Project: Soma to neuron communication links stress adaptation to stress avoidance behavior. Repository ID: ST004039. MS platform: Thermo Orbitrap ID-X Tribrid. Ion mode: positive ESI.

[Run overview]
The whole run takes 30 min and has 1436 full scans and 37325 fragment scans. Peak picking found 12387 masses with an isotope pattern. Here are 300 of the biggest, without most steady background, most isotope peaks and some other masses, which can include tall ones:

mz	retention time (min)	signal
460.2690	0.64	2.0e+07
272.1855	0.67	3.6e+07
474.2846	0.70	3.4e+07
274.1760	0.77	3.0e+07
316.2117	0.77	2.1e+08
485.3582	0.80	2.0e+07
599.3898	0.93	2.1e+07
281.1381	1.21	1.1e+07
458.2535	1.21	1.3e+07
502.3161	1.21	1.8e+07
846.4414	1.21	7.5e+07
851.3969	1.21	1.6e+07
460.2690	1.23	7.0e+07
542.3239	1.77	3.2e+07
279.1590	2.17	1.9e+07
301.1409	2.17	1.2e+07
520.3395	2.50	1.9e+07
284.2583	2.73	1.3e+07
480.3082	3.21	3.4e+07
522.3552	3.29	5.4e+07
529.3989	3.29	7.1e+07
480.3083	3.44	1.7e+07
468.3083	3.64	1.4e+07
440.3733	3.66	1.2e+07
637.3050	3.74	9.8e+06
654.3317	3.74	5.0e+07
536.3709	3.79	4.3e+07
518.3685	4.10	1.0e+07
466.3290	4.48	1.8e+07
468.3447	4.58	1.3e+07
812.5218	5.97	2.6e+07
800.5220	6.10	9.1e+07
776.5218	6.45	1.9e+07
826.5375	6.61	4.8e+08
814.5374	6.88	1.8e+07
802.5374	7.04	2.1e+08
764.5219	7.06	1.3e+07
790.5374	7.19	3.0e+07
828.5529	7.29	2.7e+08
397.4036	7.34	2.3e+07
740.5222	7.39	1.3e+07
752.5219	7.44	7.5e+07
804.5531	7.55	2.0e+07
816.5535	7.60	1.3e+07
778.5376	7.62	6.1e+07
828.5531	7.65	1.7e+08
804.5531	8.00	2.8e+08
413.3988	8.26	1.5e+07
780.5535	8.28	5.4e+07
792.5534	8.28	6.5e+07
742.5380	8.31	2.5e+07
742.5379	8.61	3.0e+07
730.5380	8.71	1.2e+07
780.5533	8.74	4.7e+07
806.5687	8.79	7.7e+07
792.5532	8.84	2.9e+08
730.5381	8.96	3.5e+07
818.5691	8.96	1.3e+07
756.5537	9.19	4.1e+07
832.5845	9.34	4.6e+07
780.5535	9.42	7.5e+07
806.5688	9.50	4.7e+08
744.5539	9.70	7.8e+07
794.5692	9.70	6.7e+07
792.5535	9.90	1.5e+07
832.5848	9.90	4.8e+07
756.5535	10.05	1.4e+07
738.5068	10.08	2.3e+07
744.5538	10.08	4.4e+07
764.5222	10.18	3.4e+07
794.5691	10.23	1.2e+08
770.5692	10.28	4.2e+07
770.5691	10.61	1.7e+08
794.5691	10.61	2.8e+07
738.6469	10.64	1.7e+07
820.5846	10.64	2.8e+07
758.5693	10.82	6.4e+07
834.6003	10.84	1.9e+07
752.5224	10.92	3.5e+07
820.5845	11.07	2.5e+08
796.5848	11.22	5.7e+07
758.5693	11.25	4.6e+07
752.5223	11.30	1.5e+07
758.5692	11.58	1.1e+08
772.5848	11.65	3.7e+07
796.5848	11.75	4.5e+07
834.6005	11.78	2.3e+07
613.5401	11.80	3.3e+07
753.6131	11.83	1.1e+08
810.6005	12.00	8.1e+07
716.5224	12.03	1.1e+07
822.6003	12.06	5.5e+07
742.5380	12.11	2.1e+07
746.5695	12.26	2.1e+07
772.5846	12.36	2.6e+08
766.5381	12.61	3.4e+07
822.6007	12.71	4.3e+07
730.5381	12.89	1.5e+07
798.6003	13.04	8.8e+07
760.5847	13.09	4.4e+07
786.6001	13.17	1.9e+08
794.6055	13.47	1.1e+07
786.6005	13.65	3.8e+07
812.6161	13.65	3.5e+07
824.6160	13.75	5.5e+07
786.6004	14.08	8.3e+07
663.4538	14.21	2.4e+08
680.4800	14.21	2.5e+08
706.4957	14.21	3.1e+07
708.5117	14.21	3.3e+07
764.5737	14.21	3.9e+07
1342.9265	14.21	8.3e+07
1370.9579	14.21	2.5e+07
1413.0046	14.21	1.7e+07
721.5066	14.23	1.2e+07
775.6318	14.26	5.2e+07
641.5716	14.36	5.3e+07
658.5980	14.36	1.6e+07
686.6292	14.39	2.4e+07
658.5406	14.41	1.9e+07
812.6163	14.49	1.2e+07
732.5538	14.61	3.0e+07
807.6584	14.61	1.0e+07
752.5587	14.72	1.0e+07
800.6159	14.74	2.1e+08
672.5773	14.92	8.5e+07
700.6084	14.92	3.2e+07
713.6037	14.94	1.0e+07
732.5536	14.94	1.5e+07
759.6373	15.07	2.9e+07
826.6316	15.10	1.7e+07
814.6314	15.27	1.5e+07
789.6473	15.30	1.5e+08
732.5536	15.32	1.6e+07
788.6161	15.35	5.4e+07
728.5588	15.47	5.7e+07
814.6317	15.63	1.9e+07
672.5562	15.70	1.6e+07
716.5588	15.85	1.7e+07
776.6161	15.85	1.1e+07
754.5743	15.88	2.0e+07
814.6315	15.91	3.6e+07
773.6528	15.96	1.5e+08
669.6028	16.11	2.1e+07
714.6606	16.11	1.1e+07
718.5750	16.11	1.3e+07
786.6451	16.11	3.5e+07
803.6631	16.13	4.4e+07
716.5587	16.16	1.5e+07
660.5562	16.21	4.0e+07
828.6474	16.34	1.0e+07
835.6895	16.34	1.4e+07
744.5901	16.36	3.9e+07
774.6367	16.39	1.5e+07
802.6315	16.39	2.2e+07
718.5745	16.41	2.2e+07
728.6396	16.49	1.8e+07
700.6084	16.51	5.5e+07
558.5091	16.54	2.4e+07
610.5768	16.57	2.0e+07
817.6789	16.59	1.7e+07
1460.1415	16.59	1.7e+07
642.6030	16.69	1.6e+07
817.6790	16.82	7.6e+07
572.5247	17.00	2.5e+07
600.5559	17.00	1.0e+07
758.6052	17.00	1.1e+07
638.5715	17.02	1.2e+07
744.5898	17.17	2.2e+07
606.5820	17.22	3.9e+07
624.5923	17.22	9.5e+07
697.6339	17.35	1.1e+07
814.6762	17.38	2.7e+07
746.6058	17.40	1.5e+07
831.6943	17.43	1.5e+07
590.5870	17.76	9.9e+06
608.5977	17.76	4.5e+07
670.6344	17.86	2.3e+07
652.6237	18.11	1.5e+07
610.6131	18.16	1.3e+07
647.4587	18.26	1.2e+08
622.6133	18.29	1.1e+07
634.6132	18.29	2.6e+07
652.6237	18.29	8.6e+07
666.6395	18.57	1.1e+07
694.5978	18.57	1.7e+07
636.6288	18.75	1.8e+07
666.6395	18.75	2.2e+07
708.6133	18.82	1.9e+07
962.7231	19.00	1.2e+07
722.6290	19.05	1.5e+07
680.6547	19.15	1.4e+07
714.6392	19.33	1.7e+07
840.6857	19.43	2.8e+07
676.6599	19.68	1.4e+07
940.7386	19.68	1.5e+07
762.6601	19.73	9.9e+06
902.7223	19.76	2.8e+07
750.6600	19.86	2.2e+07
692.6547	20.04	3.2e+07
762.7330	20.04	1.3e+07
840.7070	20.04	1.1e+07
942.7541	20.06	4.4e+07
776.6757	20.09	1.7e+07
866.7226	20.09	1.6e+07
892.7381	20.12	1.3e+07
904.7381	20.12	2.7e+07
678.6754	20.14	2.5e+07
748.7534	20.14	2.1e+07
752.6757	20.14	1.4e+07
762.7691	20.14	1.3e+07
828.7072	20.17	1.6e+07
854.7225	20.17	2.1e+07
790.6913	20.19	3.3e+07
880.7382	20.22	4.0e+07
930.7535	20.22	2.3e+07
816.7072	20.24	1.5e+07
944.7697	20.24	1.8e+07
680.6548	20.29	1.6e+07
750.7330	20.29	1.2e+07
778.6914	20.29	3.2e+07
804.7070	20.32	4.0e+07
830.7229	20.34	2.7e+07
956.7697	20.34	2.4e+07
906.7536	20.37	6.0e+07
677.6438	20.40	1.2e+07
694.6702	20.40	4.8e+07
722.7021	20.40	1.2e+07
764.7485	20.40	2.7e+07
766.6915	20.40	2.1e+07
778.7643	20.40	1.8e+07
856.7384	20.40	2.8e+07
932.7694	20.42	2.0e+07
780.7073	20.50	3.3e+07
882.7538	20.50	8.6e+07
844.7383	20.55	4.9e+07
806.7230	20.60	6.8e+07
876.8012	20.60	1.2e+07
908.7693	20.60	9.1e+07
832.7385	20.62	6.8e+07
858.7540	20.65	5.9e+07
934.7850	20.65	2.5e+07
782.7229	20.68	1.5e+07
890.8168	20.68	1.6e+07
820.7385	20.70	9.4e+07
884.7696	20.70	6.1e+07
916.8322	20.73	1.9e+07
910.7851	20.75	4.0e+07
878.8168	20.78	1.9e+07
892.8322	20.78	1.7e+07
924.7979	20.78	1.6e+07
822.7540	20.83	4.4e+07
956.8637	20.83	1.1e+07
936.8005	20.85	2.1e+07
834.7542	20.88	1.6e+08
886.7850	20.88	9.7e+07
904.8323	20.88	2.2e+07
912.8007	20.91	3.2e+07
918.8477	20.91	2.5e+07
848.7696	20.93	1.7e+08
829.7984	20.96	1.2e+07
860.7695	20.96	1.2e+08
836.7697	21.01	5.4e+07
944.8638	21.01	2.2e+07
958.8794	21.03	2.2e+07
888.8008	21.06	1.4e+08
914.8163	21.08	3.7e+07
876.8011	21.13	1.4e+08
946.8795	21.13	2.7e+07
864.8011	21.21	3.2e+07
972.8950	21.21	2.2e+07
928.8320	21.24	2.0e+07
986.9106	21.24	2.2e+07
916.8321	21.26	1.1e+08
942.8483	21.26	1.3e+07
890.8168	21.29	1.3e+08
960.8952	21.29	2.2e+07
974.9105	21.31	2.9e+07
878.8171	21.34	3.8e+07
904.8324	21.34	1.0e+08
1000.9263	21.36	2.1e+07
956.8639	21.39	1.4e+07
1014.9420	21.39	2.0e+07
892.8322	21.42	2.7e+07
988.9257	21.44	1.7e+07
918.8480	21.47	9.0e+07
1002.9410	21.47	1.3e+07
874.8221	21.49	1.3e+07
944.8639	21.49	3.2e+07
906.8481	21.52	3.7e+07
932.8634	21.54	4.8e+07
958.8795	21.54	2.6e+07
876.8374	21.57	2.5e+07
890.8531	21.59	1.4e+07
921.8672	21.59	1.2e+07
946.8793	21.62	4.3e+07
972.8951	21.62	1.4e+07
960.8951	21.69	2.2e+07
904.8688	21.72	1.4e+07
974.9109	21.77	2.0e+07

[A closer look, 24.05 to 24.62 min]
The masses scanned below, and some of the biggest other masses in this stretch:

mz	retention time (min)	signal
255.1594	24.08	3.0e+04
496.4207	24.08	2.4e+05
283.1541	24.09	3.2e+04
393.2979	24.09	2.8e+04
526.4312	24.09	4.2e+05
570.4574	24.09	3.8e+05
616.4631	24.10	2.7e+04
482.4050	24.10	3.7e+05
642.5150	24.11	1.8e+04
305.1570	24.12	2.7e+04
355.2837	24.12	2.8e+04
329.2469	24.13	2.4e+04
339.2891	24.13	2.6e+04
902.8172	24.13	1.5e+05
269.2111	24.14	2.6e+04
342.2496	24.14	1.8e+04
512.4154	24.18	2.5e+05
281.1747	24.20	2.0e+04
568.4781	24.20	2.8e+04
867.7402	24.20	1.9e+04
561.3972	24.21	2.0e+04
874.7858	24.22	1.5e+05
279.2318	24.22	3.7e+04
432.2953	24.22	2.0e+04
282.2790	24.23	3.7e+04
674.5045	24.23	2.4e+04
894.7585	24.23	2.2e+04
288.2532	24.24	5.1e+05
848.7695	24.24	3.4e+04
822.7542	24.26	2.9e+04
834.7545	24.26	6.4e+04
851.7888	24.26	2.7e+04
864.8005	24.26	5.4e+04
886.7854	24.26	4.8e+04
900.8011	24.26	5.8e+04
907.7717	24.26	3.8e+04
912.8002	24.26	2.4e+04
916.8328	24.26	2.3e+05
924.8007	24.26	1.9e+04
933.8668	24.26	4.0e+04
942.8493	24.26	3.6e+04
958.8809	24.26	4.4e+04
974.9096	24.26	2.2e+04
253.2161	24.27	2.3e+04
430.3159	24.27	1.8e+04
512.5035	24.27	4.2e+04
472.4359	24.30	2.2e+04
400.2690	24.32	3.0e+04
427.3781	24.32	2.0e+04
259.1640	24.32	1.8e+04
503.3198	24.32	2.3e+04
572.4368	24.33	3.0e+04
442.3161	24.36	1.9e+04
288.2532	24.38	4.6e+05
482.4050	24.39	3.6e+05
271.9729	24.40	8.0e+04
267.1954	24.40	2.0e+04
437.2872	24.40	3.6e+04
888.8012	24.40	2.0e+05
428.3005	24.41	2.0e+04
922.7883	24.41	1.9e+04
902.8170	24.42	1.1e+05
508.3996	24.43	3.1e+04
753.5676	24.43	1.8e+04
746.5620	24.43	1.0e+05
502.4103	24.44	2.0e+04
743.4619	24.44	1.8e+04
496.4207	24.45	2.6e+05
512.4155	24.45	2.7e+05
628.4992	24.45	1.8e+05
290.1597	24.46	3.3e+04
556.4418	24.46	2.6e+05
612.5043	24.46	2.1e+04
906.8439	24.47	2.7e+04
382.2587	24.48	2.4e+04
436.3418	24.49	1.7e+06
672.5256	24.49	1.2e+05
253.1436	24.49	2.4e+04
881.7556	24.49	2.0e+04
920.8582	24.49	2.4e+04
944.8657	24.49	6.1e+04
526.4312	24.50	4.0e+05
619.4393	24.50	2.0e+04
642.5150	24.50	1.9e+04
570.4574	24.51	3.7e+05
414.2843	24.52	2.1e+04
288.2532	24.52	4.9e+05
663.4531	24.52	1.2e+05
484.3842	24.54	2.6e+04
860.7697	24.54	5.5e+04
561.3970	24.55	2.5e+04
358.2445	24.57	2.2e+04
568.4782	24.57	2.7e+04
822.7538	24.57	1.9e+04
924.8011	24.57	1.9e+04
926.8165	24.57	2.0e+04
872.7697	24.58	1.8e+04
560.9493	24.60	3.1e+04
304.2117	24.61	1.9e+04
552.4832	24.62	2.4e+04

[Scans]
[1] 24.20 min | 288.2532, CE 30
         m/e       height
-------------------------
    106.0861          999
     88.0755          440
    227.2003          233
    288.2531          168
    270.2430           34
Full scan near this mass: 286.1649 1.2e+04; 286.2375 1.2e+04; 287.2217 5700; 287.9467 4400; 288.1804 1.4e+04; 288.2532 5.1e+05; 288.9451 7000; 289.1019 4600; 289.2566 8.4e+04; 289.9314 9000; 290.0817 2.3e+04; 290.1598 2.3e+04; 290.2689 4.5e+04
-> Lauryl diethanolamide, C16H33NO3, [M+H]+, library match (level 2). SMILES C(CO)N(CCO)C(=O)CCCCCCCCCCC Chain, branch and double-bond positions are not determined.
Peak formulas, by exact mass:
- 88.0755 C4H10NO+
- 106.0861 C4H12NO2+ (C12H22O lost)
- 227.2003 C14H27O2+ (C2H7NO lost)
- 270.2430 C16H32NO2+ (H2O lost)
- 288.2531 C16H34NO3+ (precursor)

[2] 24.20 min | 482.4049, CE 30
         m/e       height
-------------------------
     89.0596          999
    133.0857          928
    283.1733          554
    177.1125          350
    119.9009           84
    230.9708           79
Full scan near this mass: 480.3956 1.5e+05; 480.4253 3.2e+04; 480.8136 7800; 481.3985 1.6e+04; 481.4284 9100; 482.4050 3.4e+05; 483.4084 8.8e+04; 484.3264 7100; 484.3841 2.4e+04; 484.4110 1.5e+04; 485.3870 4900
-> C25H56NO7+; most likely C25H52O7 as [M+NH4]+. No structure assigned. Estimated probability 0.93.
Ranked candidates for C25H52O7 [M+NH4]+:
- CCCCCCCCCCCCCOCCOCCOCCOCCOCCOCCO 0.28
- CCCCCCCCCCCC(C)OCCOCCOCCOCCOCCOCCO (in silico) 0.06
- something else 0.66

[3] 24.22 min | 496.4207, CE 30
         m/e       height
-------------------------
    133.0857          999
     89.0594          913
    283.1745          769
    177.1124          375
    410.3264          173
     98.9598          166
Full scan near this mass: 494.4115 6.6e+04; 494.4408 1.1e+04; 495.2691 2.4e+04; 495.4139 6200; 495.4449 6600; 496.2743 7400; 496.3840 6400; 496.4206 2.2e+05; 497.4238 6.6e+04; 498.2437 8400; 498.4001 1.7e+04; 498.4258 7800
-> C26H58NO7+; most likely C26H54O7 as [M+NH4]+. No structure assigned. Estimated probability 0.90.
Peak formulas, by exact mass:
- 283.1745 C12H27O7+

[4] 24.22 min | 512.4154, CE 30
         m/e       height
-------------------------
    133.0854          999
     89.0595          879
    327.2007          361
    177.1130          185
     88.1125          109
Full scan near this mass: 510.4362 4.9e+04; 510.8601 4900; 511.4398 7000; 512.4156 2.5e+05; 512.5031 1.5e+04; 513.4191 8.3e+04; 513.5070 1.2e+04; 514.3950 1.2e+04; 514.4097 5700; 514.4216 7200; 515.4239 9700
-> C26H58NO8+; most likely C26H54O8 as [M+NH4]+. No structure assigned. Estimated probability 0.96. Class: Organooxygen compounds.
Peak formulas, by exact mass:
- 89.0595 C4H9O2+
- 133.0854 C6H13O3+
- 327.2007 C14H31O8+ (C12H27N lost)

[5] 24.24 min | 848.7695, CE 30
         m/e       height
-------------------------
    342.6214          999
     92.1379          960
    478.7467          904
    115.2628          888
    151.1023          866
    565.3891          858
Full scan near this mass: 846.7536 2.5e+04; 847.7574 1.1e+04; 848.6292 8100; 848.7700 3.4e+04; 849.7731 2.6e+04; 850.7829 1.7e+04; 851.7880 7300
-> Composition C53H102NO6+; not identified further. A better scan would help confirm this. Some main peaks are unassigned, so the spectrum may be mixed.

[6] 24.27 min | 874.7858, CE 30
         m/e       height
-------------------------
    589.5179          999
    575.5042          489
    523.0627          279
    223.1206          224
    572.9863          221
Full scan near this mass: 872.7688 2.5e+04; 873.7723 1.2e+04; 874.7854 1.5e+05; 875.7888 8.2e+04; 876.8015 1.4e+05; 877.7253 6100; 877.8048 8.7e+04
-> Level 3: TG 52:3 | C55H100O6 | [M+NH4]+. Sum composition; the individual chains are not resolved.
Peak formulas, by exact mass:
- 223.1206 C12H17NO3+•
- 589.5179 C38H69O4+

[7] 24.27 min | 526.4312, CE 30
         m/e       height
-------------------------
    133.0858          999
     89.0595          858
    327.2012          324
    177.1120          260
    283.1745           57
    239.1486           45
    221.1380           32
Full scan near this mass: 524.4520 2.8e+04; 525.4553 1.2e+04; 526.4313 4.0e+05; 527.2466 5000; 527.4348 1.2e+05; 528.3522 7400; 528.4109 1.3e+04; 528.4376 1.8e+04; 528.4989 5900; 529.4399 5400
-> C27H60NO8+; most likely C27H56O8 as [M+NH4]+. No structure assigned. Estimated probability 0.99.
Ranked candidates for C27H56O8 [M+NH4]+:
- CCCCCCCCCCCCCOCCOCCOCCOCCOCCOCCOCCO 0.19
- CCCCCCCCCCCC(C)OCCOCCOCCOCCOCCOCCOCCO (in silico) 0.10
- something else 0.71
Peak formulas, by exact mass:
- 239.1486 C10H23O6+
- 283.1745 C12H27O7+
- 327.2012 C14H31O8+ (C13H29N lost)

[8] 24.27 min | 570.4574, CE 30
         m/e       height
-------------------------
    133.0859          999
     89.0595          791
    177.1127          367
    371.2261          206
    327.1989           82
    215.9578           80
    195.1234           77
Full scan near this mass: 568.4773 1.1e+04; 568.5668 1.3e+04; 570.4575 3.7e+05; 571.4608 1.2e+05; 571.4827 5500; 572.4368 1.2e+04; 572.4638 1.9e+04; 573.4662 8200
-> C29H64NO9+; most likely C29H60O9 as [M+NH4]+. No structure assigned. Estimated probability 0.95. Class: Organooxygen compounds.
Ranked candidates for C29H60O9 [M+NH4]+:
- CCCCCCCCCCCC(C)OCCOCCOCCOCCOCCOCCOCCOCCO 0.26
- CCCCCCCCCCCCCOCCOCCOCCOCCOCCOCCOCCOCCO 0.14
- CCCCCCCCCCC(CC)OCCOCCOCCOCCOCCOCCOCCOCCO (in silico) 0.04
- CCCCCCC(CCCCCC)OCCOCCOCCOCCOCCOCCOCCOCCO (in silico) 0.03
- something else 0.53
Peak formulas, by exact mass:
- 89.0595 C4H9O2+
- 133.0859 C6H13O3+
- 177.1127 C8H17O4+
- 371.2261 C16H35O9+ (C13H29N lost)

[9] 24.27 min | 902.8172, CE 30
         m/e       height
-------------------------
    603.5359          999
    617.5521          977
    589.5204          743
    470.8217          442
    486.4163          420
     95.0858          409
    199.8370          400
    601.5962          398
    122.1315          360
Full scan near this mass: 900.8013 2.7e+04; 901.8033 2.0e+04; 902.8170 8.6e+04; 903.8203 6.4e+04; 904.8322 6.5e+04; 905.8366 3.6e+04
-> [M+NH4]+ of TG 54:3, C57H104O6 (rule-based lipid annotation).
Peak formulas, by exact mass:
- 95.0858 C7H11+

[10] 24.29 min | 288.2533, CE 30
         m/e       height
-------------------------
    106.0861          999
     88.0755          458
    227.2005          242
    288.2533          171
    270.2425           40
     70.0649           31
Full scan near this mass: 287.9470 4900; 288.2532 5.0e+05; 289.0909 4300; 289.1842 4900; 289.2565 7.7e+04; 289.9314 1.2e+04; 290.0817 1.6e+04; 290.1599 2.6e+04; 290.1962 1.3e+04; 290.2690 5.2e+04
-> Neutral formula C16H33NO3 ([M+H]+); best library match Lauryl diethanolamide, SMILES CCCCCCCCCCCC(=O)N(CCO)CCO. Chain isomers are possible.
Peak formulas, by exact mass:
- 70.0649 C4H8N+
- 88.0755 C4H10NO+
- 106.0861 C4H12NO2+ (C12H22O lost)
- 227.2005 C14H27O2+ (C2H7NO lost)
- 270.2425 C16H32NO2+ (H2O lost)
- 288.2533 C16H34NO3+ (precursor)

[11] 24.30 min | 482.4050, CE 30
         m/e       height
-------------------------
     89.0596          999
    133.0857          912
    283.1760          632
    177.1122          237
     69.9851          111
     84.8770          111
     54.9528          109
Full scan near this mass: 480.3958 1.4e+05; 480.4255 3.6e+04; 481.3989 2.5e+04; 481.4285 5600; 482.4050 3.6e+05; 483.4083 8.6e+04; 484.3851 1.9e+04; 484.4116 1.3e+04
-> C25H56NO7+; most likely C25H52O7 as [M+NH4]+. No structure assigned. Estimated probability 0.93. Class: Organooxygen compounds.
Ranked candidates for C25H52O7 [M+NH4]+:
- CCCCCCCCCCCCCOCCOCCOCCOCCOCCOCCO 0.28
- CCCCCCCCCCCC(C)OCCOCCOCCOCCOCCOCCO (in silico) 0.06
- something else 0.66

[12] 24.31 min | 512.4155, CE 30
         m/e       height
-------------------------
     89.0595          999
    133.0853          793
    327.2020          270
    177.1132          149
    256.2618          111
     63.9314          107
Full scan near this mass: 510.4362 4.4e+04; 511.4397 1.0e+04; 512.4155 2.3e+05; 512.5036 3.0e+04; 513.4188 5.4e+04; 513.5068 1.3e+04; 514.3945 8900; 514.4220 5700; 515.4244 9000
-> C26H58NO8+; most likely C26H54O8 as [M+NH4]+. No structure assigned. Estimated probability 0.96. Class: Organooxygen compounds.
Peak formulas, by exact mass:
- 89.0595 C4H9O2+
- 133.0853 C6H13O3+

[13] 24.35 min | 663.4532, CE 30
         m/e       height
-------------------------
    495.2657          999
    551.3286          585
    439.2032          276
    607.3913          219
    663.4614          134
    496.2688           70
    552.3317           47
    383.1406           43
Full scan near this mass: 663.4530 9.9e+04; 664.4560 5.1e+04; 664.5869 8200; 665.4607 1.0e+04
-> [M+H]+ of Tris(2,4-di-tert-butylphenyl)phosphate (C42H63O4P); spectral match. CC(C)(C)c1ccc(OP(=O)(Oc2ccc(C(C)(C)C)cc2C(C)(C)C)Oc2ccc(C(C)(C)C)cc2C(C)(C)C)c(C(C)(C)C)c1 No standard was run, so an isomer is possible.
Peak formulas, by exact mass:
- 383.1406 C22H24O4P+
- 439.2032 C26H32O4P+
- 495.2657 C30H40O4P+ (C12H24 lost)
- 551.3286 C34H48O4P+ (C8H16 lost)
- 607.3913 C38H56O4P+ (C4H8 lost)

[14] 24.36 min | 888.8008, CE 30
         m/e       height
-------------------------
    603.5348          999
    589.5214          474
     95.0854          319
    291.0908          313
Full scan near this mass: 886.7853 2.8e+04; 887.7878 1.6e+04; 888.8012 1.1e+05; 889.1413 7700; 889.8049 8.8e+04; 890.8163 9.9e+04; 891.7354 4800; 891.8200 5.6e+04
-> C56H106NO6+; most likely C56H102O6 as [M+NH4]+. No structure assigned. Estimated probability 0.94.
Peak formulas, by exact mass:
- 95.0854 C7H11+
- 603.5348 C39H71O4+

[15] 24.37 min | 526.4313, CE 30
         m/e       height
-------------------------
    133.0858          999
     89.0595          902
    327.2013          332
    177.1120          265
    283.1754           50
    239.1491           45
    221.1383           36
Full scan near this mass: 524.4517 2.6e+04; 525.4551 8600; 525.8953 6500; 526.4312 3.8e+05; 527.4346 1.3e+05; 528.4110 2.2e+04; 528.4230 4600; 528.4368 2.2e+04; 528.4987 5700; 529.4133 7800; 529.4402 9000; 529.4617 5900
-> C27H60NO8+; most likely C27H56O8 as [M+NH4]+. No structure assigned. Estimated probability 0.99.
Ranked candidates for C27H56O8 [M+NH4]+:
- CCCCCCCCCCCCCOCCOCCOCCOCCOCCOCCOCCO 0.19
- CCCCCCCCCCCC(C)OCCOCCOCCOCCOCCOCCOCCO (in silico) 0.10
- something else 0.71
Peak formulas, by exact mass:
- 239.1491 C10H23O6+
- 283.1754 C12H27O7+
- 327.2013 C14H31O8+ (C13H29N lost)

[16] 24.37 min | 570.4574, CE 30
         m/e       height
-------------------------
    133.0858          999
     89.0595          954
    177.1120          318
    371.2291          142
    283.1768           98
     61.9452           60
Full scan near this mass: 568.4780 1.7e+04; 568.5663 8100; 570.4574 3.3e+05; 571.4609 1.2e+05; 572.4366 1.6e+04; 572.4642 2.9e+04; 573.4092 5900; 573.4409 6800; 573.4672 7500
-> C29H64NO9+; most likely C29H60O9 as [M+NH4]+. No structure assigned. Estimated probability 0.96.
Ranked candidates for C29H60O9 [M+NH4]+:
- CCCCCCCCCCCC(C)OCCOCCOCCOCCOCCOCCOCCOCCO 0.26
- CCCCCCCCCCCCCOCCOCCOCCOCCOCCOCCOCCOCCO 0.14
- CCCCCCCCCCC(CC)OCCOCCOCCOCCOCCOCCOCCOCCO (in silico) 0.04
- CCCCCCC(CCCCCC)OCCOCCOCCOCCOCCOCCOCCOCCO (in silico) 0.03
- something else 0.53
Peak formulas, by exact mass:
- 89.0595 C4H9O2+
- 133.0858 C6H13O3+
- 177.1120 C8H17O4+

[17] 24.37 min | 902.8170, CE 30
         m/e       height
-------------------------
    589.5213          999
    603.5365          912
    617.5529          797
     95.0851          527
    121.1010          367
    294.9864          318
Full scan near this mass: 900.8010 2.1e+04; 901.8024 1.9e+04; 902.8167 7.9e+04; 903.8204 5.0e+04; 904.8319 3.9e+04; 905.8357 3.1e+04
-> Lipid: TG 54:3 (C57H104O6, [M+NH4]+).
Peak formulas, by exact mass:
- 95.0851 C7H11+
- 121.1010 C9H13+

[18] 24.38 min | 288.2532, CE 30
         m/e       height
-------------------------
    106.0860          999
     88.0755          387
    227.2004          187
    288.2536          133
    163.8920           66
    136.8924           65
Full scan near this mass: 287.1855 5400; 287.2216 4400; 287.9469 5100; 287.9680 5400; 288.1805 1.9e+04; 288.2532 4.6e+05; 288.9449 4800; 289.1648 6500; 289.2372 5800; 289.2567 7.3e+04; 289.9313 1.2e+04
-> Lauryl diethanolamide, CCCCCCCCCCCC(=O)N(CCO)CCO or a close isomer (C16H33NO3, [M+H]+). Estimated probability 0.99.
Ranked candidates for C16H33NO3 [M+H]+:
- Lauryl diethanolamide, CCCCCCCCCCCC(=O)N(CCO)CCO 0.16
- something else 0.84
Peak formulas, by exact mass:
- 88.0755 C4H10NO+
- 106.0860 C4H12NO2+ (C12H22O lost)
- 227.2004 C14H27O2+ (C2H7NO lost)
- 288.2536 C16H34NO3+ (precursor)

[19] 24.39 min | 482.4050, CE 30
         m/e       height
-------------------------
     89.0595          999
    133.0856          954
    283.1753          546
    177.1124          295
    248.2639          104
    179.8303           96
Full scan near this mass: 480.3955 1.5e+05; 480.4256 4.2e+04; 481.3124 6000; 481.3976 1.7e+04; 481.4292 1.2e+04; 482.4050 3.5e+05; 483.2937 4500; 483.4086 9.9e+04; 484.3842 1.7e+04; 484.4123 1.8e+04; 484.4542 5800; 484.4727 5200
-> C25H56NO7+; most likely C25H52O7 as [M+NH4]+. No structure assigned. Estimated probability 0.93.
Ranked candidates for C25H52O7 [M+NH4]+:
- CCCCCCCCCCCCCOCCOCCOCCOCCOCCOCCO 0.28
- CCCCCCCCCCCC(C)OCCOCCOCCOCCOCCOCCO (in silico) 0.06
- something else 0.66
Peak formulas, by exact mass:
- 283.1753 C12H27O7+ (C13H29N lost)

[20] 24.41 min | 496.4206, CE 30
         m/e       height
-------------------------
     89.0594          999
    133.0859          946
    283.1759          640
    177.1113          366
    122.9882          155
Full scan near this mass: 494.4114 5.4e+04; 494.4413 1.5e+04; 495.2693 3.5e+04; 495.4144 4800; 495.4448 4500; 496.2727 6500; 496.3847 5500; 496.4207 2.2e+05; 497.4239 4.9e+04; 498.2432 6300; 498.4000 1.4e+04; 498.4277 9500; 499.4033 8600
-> C26H58NO7+; most likely C26H54O7 as [M+NH4]+. No structure assigned. Estimated probability 0.91.

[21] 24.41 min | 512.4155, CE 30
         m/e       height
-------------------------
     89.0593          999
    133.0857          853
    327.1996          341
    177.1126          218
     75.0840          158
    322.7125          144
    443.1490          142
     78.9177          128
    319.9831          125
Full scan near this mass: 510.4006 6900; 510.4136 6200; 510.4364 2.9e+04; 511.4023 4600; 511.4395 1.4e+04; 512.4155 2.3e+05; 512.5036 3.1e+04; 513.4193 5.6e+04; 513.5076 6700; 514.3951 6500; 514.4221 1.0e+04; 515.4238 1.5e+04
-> C26H58NO8+; most likely C26H54O8 as [M+NH4]+. No structure assigned. Estimated probability 0.94. Class: Organooxygen compounds.
Peak formulas, by exact mass:
- 89.0593 C4H9O2+
- 133.0857 C6H13O3+
- 177.1126 C8H17O4+

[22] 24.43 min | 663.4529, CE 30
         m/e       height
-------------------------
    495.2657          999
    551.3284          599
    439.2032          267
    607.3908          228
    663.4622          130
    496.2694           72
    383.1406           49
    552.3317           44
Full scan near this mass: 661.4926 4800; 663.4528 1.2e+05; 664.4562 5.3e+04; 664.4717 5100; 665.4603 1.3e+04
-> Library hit: Tris(2,4-di-tert-butylphenyl)phosphate; C42H63O4P; [M+H]+; CC(C)(C)c1ccc(OP(=O)(Oc2ccc(C(C)(C)C)cc2C(C)(C)C)Oc2ccc(C(C)(C)C)cc2C(C)(C)C)c(C(C)(C)C)c1. Regioisomers cannot be ruled out by MS2.
Peak formulas, by exact mass:
- 383.1406 C22H24O4P+
- 439.2032 C26H32O4P+
- 495.2657 C30H40O4P+ (C12H24 lost)
- 551.3284 C34H48O4P+ (C8H16 lost)
- 607.3908 C38H56O4P+ (C4H8 lost)

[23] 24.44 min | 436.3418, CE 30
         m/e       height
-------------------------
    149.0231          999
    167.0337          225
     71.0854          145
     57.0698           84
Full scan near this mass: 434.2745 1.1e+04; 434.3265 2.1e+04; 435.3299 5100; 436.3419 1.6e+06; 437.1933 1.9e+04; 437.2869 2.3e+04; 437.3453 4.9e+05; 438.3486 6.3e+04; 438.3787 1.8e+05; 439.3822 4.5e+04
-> C26H46NO4+; most likely C26H42O4 as [M+NH4]+. No structure assigned. Estimated probability 0.96. Class: Benzene and substituted derivatives.
Peak formulas, by exact mass:
- 57.0698 C4H9+
- 71.0854 C5H11+
- 149.0231 C8H5O3+
- 167.0337 C8H7O4+

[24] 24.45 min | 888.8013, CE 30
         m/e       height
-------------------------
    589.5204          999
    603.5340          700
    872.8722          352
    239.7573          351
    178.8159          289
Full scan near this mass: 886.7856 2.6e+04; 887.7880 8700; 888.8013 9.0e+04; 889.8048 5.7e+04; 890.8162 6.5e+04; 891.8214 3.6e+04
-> [M+NH4]+ of TG 53:3, C56H102O6 (rule-based lipid annotation).
Peak formulas, by exact mass:
- 603.5340 C39H71O4+

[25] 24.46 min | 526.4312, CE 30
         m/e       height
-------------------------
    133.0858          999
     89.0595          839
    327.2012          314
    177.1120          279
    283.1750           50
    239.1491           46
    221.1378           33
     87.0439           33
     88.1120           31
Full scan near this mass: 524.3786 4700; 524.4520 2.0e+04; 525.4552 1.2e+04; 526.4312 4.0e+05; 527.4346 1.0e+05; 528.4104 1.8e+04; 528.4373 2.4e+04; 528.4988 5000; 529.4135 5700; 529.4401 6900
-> C27H60NO8+; most likely C27H56O8 as [M+NH4]+. No structure assigned. Estimated probability 0.99. Class: Organooxygen compounds.
Ranked candidates for C27H56O8 [M+NH4]+:
- CCCCCCCCCCCCCOCCOCCOCCOCCOCCOCCOCCO 0.19
- CCCCCCCCCCCC(C)OCCOCCOCCOCCOCCOCCOCCO (in silico) 0.10
- something else 0.71
Peak formulas, by exact mass:
- 239.1491 C10H23O6+
- 283.1750 C12H27O7+
- 327.2012 C14H31O8+ (C13H29N lost)

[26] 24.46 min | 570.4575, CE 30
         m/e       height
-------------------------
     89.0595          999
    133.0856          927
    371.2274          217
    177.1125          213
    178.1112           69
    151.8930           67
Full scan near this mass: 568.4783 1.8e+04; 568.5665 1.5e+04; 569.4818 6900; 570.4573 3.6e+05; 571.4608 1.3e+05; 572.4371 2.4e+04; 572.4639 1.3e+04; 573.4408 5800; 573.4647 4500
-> C29H64NO9+; most likely C29H60O9 as [M+NH4]+. No structure assigned. Estimated probability 0.96. Class: Organooxygen compounds.
Ranked candidates for C29H60O9 [M+NH4]+:
- CCCCCCCCCCCC(C)OCCOCCOCCOCCOCCOCCOCCOCCO 0.26
- CCCCCCCCCCCCCOCCOCCOCCOCCOCCOCCOCCOCCO 0.14
- CCCCCCCCCCC(CC)OCCOCCOCCOCCOCCOCCOCCOCCO (in silico) 0.04
- CCCCCCC(CCCCCC)OCCOCCOCCOCCOCCOCCOCCOCCO (in silico) 0.03
- something else 0.53
Peak formulas, by exact mass:
- 89.0595 C4H9O2+
- 133.0856 C6H13O3+
- 177.1125 C8H17O4+
- 371.2274 C16H35O9+ (C13H29N lost)

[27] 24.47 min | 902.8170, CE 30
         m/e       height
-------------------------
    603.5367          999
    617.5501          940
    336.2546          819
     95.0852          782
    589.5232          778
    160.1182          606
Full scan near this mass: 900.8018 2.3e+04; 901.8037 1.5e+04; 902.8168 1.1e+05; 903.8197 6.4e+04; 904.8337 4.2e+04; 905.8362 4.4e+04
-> Lipid: TG 54:3 (C57H104O6, [M+NH4]+). Only the total of carbons and double bonds is known.
Peak formulas, by exact mass:
- 95.0852 C7H11+
- 617.5501 C40H73O4+

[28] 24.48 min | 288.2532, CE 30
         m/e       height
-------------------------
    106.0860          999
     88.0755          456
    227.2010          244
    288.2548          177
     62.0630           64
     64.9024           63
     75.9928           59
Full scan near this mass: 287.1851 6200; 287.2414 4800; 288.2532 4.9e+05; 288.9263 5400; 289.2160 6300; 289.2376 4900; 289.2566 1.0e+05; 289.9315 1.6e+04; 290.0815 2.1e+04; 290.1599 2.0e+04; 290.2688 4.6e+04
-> Lauryl diethanolamide, CCCCCCCCCCCC(=O)N(CCO)CCO or a close isomer (C16H33NO3, [M+H]+). Estimated probability 0.99. Class: Fatty Acyls.
Ranked candidates for C16H33NO3 [M+H]+:
- Lauryl diethanolamide, CCCCCCCCCCCC(=O)N(CCO)CCO 0.16
- something else 0.84
Peak formulas, by exact mass:
- 88.0755 C4H10NO+
- 106.0860 C4H12NO2+ (C12H22O lost)
- 227.2010 C14H27O2+ (C2H7NO lost)
- 288.2548 C16H34NO3+ (precursor)

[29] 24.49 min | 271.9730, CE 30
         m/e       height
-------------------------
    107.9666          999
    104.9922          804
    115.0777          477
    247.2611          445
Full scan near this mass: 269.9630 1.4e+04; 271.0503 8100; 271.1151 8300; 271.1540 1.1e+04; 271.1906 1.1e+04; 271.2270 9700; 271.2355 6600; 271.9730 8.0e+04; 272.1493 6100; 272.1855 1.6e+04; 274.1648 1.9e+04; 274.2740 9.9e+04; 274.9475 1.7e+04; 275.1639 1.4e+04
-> Reads as salt cluster ion (C4H6NO7Na4+). Estimated probability 0.95.

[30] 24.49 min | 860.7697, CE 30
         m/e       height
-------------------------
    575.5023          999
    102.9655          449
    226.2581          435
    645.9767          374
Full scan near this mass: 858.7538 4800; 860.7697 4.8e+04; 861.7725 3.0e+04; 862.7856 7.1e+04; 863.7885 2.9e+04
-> C54H102NO6+; most likely C54H98O6 as [M+NH4]+. No structure assigned. Some main peaks are unassigned, so the spectrum may be mixed.

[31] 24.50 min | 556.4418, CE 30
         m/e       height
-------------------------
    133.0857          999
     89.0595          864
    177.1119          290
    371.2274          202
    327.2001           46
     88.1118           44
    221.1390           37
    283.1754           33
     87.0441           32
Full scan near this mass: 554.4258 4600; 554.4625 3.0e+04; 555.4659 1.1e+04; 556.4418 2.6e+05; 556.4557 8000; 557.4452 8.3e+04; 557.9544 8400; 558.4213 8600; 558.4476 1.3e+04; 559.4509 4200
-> [M+NH4]+ of C28H58O9; a weak lead is Octaethylene glycol monododecyl ether, CCCCCCCCCCCCOCCOCCOCCOCCOCCOCCOCCOCCO or something close to it. Estimated probability 0.70. Class: Organooxygen compounds.
Peak formulas, by exact mass:
- 89.0595 C4H9O2+
- 133.0857 C6H13O3+
- 177.1119 C8H17O4+
- 327.2001 C14H31O8+
- 371.2274 C16H35O9+ (C12H27N lost)

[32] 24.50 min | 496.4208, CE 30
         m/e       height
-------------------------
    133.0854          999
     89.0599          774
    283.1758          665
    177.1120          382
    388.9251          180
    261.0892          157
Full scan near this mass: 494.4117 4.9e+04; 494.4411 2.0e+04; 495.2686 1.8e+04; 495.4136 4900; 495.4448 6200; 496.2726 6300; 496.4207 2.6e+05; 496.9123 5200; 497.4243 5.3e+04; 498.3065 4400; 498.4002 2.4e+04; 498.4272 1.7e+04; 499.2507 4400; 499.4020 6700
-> C26H58NO7+; most likely C26H54O7 as [M+NH4]+. No structure assigned. Estimated probability 0.90.

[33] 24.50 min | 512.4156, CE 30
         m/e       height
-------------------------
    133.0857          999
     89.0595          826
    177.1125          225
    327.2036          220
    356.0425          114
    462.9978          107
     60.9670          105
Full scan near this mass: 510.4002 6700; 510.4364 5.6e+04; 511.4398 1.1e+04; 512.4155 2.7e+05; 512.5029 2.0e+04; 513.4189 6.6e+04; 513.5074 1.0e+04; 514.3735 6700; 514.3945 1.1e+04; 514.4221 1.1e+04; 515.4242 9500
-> C26H58NO8+; most likely C26H54O8 as [M+NH4]+. No structure assigned. Estimated probability 0.95.
Peak formulas, by exact mass:
- 89.0595 C4H9O2+
- 133.0857 C6H13O3+
- 177.1125 C8H17O4+

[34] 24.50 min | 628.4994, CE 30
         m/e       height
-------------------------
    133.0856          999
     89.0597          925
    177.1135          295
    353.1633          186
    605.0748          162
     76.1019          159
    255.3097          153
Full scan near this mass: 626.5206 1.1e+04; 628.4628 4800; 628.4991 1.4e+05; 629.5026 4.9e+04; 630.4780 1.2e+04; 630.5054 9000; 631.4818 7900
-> Tentative composition C32H70NO10+. A better scan would help confirm this. Estimated probability 0.70.
Ranked candidates for C32H66O10 [M+NH4]+:
- CCCCCCCCCCCCCCOCCOCCOCCOCCOCCOCCOCCOCCOCCO 0.17
- CCCCCCCCOCCOCCOCCOCCOCCOCCOCCOCCOCCOCCCCCC 0.03
- CCCCCCCOCCOCCOCCOCCOCCOCCOCCOCCOCCOCCCCCCC 0.03
- something else 0.77
Peak formulas, by exact mass:
- 89.0597 C4H9O2+
- 133.0856 C6H13O3+

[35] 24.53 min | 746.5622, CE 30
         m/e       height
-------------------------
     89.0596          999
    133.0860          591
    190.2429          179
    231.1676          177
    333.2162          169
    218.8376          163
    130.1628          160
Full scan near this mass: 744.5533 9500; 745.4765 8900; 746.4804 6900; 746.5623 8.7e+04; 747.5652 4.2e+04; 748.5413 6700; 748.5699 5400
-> Tentative composition C37H80NO13+. Estimated probability 0.64.
Ranked candidates for C37H76O13 [M+NH4]+:
- CCCCCCCCCCCCCOCCOCCOCCOCCOCCOCCOCCOCCOCCOCCOCCOCCO 0.16
- something else 0.84
Peak formulas, by exact mass:
- 89.0596 C4H9O2+
- 133.0860 C6H13O3+

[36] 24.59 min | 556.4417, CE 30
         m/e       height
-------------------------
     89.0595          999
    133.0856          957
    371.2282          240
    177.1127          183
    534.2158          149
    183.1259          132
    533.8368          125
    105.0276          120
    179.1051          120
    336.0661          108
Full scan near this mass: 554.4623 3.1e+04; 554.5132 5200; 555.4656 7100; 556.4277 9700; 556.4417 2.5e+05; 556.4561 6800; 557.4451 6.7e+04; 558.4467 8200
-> Likely Octaethylene glycol monododecyl ether, CCCCCCCCCCCCOCCOCCOCCOCCOCCOCCOCCOCCO or a close isomer (C28H58O9, [M+NH4]+). Estimated probability 0.73.
Peak formulas, by exact mass:
- 89.0595 C4H9O2+
- 133.0856 C6H13O3+
- 177.1127 C8H17O4+

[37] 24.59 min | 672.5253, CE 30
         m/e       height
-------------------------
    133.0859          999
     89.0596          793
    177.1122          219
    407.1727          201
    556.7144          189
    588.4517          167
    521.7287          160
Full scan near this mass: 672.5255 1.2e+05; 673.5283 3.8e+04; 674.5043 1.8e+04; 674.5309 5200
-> C34H74NO11+; most likely C34H70O11 as [M+NH4]+. No structure assigned. Estimated probability 0.82.
Ranked candidates for C34H70O11 [M+NH4]+:
- CCCCCCCCCCCCCCOCCOCCOCCOCCOCCOCCOCCOCCOCCOCCO 0.35
- something else 0.65
Peak formulas, by exact mass:
- 89.0596 C4H9O2+
- 133.0859 C6H13O3+
- 177.1122 C8H17O4+

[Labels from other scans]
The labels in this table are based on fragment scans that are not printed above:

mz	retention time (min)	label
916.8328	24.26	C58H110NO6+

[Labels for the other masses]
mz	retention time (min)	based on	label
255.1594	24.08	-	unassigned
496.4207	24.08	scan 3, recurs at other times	probably C26H54O7 [M+NH4]+ (perhaps background, or a peak's tail)
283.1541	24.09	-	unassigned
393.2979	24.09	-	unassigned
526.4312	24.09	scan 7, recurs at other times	probably C27H56O8 [M+NH4]+ (perhaps background, or a peak's tail)
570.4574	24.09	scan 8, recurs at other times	probably C29H60O9 [M+NH4]+ (perhaps background, or a peak's tail)
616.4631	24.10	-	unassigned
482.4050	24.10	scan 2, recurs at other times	probably C25H52O7 [M+NH4]+ (perhaps background, or a peak's tail)
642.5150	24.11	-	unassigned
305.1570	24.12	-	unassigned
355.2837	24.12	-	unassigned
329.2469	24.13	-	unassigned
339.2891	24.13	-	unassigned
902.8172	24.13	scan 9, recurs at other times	TG 54:3, C57H104O6 [M+NH4]+ (perhaps background, or a peak's tail)
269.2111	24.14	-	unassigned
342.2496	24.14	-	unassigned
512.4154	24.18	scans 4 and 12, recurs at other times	probably C26H54O8 [M+NH4]+ (perhaps background, or a peak's tail)
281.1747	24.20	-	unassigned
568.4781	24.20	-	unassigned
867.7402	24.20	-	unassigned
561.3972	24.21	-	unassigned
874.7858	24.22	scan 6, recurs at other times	TG 52:3, C55H100O6 [M+NH4]+ (perhaps background, or a peak's tail)
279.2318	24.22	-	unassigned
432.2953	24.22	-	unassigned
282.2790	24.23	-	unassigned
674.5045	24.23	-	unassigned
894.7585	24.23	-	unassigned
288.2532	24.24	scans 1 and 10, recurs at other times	putatively Lauryl diethanolamide or an isomer, C16H33NO3 [M+H]+, usually a lab contaminant (perhaps background, or a peak's tail)
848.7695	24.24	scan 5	probably C53H102NO6+ (the spectrum may be mixed)
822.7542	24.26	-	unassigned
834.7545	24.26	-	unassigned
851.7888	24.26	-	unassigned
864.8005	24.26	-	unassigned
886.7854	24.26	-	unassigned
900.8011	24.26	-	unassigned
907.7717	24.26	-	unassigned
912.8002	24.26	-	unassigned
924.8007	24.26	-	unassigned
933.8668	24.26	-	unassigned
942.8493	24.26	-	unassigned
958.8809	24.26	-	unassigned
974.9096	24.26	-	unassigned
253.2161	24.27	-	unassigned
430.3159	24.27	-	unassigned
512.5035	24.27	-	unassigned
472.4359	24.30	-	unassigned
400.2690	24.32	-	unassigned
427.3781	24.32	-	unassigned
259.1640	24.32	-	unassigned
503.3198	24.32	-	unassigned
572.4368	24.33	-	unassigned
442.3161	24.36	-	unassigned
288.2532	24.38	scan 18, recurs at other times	Lauryl diethanolamide or an isomer, C16H33NO3 [M+H]+, usually a lab contaminant (perhaps background, or a peak's tail)
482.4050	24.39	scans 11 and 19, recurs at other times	probably C25H52O7 [M+NH4]+ (perhaps background, or a peak's tail)
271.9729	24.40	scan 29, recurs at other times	probably a salt cluster ion (perhaps background, or a peak's tail)
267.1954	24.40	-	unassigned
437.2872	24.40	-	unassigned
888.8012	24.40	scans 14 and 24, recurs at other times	TG 53:3, C56H102O6 [M+NH4]+ (perhaps background, or a peak's tail)
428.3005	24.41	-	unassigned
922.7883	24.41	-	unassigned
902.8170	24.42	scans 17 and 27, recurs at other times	TG 54:3, C57H104O6 [M+NH4]+ (perhaps background, or a peak's tail)
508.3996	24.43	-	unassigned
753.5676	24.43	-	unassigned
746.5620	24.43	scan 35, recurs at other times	tentatively C37H80NO13+ (perhaps background, or a peak's tail)
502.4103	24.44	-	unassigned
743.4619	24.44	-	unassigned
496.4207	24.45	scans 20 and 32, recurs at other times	probably C26H54O7 [M+NH4]+ (perhaps background, or a peak's tail)
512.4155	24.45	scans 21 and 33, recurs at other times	probably C26H54O8 [M+NH4]+ (perhaps background, or a peak's tail)
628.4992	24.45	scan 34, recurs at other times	tentatively C32H70NO10+ (perhaps background, or a peak's tail)
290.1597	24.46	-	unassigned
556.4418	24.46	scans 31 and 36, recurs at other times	likely Octaethylene glycol monododecyl ether or an isomer, C28H58O9 [M+NH4]+, usually a lab contaminant (perhaps background, or a peak's tail)
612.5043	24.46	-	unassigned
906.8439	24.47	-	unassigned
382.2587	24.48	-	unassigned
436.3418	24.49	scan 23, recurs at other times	probably C26H42O4 [M+NH4]+ (perhaps background, or a peak's tail)
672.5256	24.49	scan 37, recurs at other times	probably C34H70O11 [M+NH4]+ (perhaps background, or a peak's tail)
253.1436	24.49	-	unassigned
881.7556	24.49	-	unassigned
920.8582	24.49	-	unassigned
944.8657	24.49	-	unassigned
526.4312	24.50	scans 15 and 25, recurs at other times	probably C27H56O8 [M+NH4]+ (perhaps background, or a peak's tail)
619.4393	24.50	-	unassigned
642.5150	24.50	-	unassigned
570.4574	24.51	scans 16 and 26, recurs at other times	probably C29H60O9 [M+NH4]+ (perhaps background, or a peak's tail)
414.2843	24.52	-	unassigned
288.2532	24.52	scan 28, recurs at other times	Lauryl diethanolamide or an isomer, C16H33NO3 [M+H]+, usually a lab contaminant (perhaps background, or a peak's tail)
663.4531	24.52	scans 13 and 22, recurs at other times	putatively Tris(2,4-di-tert-butylphenyl)phosphate, C42H63O4P [M+H]+, usually a lab contaminant (perhaps background, or a peak's tail)
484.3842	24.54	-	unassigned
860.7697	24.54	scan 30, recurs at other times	probably C54H98O6 [M+NH4]+ (the spectrum may be mixed) (perhaps background, or a peak's tail)
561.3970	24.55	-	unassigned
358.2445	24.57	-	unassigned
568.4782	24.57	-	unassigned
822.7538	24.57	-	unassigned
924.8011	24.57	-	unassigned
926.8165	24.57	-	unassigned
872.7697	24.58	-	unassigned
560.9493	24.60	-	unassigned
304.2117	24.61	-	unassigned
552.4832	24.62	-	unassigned